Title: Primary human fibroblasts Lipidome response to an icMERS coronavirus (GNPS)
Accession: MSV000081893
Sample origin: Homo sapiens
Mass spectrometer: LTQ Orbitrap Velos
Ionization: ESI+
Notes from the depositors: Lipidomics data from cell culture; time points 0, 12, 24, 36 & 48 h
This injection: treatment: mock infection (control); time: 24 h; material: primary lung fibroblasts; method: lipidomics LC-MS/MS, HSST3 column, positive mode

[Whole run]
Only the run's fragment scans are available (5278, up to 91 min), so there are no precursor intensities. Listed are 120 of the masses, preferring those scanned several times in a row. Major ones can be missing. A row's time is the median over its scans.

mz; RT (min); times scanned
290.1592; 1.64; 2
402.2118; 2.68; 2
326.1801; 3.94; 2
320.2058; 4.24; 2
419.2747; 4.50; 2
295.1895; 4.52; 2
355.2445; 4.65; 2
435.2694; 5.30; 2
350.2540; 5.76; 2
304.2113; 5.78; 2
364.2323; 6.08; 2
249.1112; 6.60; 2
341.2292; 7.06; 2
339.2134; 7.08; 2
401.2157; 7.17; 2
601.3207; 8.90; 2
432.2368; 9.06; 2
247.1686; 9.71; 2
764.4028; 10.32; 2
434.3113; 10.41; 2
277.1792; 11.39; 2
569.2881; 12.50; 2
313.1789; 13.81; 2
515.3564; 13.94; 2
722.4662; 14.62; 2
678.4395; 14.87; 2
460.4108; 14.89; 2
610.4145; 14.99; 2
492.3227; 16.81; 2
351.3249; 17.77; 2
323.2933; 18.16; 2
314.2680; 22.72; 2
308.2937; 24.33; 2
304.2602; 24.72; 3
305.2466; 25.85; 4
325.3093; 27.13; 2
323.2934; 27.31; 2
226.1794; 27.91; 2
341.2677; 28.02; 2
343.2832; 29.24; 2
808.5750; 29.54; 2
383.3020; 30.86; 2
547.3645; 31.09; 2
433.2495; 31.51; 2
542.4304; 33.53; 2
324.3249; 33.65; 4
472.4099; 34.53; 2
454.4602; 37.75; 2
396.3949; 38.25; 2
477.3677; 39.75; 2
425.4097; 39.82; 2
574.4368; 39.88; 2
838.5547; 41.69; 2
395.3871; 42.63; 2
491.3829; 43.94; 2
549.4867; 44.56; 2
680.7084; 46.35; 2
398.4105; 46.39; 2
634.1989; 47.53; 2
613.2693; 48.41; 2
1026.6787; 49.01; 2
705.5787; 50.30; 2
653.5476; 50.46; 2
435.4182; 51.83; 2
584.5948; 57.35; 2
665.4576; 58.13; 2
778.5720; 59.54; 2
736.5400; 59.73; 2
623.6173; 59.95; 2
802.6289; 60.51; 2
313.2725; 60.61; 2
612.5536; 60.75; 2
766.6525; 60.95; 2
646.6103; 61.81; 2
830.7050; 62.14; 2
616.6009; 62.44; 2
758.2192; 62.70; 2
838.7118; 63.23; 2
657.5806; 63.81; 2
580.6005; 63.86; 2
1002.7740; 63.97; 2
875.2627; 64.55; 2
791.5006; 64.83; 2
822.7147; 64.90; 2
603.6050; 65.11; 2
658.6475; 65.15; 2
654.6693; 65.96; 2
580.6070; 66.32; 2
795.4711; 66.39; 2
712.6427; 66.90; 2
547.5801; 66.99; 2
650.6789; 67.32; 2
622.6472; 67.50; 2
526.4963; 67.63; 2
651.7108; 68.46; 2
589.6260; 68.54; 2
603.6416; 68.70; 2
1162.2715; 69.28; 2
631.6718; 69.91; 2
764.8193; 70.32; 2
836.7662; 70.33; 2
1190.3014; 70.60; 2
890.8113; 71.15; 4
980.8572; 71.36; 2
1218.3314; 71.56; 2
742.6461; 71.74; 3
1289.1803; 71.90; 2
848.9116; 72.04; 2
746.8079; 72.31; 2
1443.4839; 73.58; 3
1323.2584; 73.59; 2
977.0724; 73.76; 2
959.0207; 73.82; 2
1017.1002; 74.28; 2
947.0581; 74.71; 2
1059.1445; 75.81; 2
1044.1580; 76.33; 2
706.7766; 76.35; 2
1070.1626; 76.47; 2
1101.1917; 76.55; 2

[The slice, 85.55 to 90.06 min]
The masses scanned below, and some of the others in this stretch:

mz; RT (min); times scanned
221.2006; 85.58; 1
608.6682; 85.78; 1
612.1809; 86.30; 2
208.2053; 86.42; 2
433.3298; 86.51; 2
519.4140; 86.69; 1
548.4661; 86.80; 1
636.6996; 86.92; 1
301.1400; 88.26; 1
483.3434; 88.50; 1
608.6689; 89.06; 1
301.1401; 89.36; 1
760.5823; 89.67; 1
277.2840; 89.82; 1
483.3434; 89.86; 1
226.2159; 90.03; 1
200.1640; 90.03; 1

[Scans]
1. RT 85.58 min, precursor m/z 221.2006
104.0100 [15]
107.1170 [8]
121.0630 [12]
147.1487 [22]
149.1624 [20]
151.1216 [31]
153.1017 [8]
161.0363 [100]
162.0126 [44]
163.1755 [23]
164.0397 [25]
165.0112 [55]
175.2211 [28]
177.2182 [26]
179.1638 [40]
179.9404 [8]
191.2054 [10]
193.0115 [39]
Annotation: Formula: undetermined. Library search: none.

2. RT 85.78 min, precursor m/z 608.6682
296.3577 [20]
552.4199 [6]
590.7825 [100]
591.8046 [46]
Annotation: Likely inorganic or metal-containing ion. A better scan would help confirm this. Confidence 0.78.

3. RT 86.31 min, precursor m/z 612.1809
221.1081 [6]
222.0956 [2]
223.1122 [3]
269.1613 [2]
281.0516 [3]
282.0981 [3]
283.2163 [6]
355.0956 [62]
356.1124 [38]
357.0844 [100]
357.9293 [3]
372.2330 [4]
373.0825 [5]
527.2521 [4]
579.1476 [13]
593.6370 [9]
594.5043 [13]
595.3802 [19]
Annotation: Likely siloxane background ion. A better scan would help confirm this. Confidence 0.93.

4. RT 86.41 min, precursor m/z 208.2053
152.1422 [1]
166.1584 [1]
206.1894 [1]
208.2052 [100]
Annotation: Composition C14H26N+; not identified further. Confidence 1.00.
Annotated peaks: 208.2052: C14H26N+ (precursor); 166.1584: C11H20N+ (C3H6 lost); 152.1422: C10H18N+ (C4H8 lost)

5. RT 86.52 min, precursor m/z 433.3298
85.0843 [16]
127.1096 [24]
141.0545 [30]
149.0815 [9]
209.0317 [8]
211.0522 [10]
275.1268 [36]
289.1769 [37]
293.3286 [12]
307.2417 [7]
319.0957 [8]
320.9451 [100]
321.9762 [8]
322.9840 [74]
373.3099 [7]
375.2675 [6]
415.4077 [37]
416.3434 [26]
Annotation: Tentative composition C27H45O4+. Much of the strong signal is not assigned to this ion.

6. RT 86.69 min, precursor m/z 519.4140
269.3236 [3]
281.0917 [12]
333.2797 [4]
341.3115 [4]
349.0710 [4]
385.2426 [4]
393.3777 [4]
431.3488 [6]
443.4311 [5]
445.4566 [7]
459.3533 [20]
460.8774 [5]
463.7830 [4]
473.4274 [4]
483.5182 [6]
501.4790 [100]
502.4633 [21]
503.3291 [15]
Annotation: Tentative composition C31H55N2O4+. This ion alone may not settle the call. Much of the strong signal is not assigned to this ion.

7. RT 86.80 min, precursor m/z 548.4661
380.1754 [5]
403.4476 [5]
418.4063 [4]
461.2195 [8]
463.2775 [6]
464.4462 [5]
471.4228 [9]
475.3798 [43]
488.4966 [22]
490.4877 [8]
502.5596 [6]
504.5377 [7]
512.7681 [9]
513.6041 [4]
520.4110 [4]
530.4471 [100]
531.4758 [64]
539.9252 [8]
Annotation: Tentative composition C34H62NO4+. A better scan would help confirm this.

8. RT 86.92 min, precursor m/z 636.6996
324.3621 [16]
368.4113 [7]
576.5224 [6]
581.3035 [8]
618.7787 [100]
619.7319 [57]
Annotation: Tentative composition C43H90NO+. A better scan would help confirm this.

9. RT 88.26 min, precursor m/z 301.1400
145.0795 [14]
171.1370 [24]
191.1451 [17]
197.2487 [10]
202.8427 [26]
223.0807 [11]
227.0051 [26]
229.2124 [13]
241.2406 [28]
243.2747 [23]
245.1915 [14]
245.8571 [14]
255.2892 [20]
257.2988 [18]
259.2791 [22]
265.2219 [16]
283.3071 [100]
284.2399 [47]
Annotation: Tentative composition C16H22NaO4+. Much of the strong signal is not assigned to this ion.

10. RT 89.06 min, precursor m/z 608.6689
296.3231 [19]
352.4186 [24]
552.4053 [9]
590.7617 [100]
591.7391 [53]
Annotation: Likely inorganic or metal-containing ion. A better scan would help confirm this. Confidence 0.78.

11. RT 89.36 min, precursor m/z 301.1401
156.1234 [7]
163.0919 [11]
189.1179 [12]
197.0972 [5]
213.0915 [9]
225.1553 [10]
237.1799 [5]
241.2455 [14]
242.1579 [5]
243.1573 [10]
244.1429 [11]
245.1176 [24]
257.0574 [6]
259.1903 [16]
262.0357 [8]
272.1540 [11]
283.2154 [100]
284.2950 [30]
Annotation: Tentative composition C16H22NaO4+. Much of the strong signal is not assigned to this ion.

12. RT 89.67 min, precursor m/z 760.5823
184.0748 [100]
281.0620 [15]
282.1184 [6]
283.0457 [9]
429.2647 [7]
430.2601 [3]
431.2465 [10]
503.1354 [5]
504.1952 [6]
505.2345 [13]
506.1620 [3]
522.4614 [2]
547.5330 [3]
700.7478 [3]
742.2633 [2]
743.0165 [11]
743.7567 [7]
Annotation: C42H83NO8P+; most likely C42H82NO8P as [M+H]+. No structure assigned. Confidence 1.00. Class: Glycerophospholipids.
Annotated peaks: 184.0748: C12H10NO+

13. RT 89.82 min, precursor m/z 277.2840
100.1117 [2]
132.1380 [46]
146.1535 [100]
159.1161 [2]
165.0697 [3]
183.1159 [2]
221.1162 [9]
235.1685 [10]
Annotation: Small ions: 146.1535 C8H20NO+, 132.1380 C7H18NO+. Formula: undetermined. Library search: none.

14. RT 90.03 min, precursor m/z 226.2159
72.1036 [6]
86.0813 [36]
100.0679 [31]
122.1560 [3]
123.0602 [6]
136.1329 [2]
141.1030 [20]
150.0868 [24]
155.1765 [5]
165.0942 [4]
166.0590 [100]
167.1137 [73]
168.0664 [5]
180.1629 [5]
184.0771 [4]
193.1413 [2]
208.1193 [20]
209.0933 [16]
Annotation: Composition C14H28NO+; not identified further. This ion alone may not settle the call. Much of the strong signal is not assigned to this ion.

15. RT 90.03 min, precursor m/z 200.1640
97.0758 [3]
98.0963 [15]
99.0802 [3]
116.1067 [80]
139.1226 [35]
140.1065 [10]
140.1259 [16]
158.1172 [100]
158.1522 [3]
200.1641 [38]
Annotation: C11H22NO2+; most likely C11H21NO2 as [M+H]+. No structure assigned. Confidence 0.74.
Annotated peaks: 200.1641: C11H22NO2+ (precursor); 158.1172: C8H16NO2+ (C3H6 lost); 140.1065: C8H14NO+ (C3H8O lost); 116.1067: C6H14NO+ (C5H8O lost); 98.0963: C6H12N+ (C5H10O2 lost)

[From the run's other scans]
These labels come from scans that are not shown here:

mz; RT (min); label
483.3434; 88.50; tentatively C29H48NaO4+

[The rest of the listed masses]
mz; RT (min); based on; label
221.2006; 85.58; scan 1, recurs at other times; unknown (perhaps background, or a peak's tail)
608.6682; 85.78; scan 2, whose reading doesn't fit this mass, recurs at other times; unknown (perhaps background, or a peak's tail)
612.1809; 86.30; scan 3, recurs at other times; probably a siloxane background ion (perhaps background, or a peak's tail)
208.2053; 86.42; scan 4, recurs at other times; C14H26N+ (perhaps background, or a peak's tail)
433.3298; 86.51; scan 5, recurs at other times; tentatively C27H45O4+ (the spectrum may be mixed) (perhaps background, or a peak's tail)
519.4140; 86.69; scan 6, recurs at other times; tentatively C31H55N2O4+ (the spectrum may be mixed) (perhaps background, or a peak's tail)
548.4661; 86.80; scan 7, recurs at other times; tentatively C34H62NO4+ (perhaps background, or a peak's tail)
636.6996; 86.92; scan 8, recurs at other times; tentatively C43H90NO+ (perhaps background, or a peak's tail)
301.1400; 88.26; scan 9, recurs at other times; tentatively C16H22NaO4+ (the spectrum may be mixed) (perhaps background, or a peak's tail)
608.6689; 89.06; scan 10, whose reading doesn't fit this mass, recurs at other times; unknown (perhaps background, or a peak's tail)
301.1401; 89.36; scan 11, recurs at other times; tentatively C16H22NaO4+ (the spectrum may be mixed) (perhaps background, or a peak's tail)
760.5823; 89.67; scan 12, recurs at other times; probably C42H82NO8P [M+H]+ (perhaps background, or a peak's tail)
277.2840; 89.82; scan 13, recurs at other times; unknown (perhaps background, or a peak's tail)
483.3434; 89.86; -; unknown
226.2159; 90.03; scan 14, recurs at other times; probably C14H28NO+ (the spectrum may be mixed) (perhaps background, or a peak's tail)
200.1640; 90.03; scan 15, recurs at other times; probably C11H21NO2 [M+H]+ (perhaps background, or a peak's tail)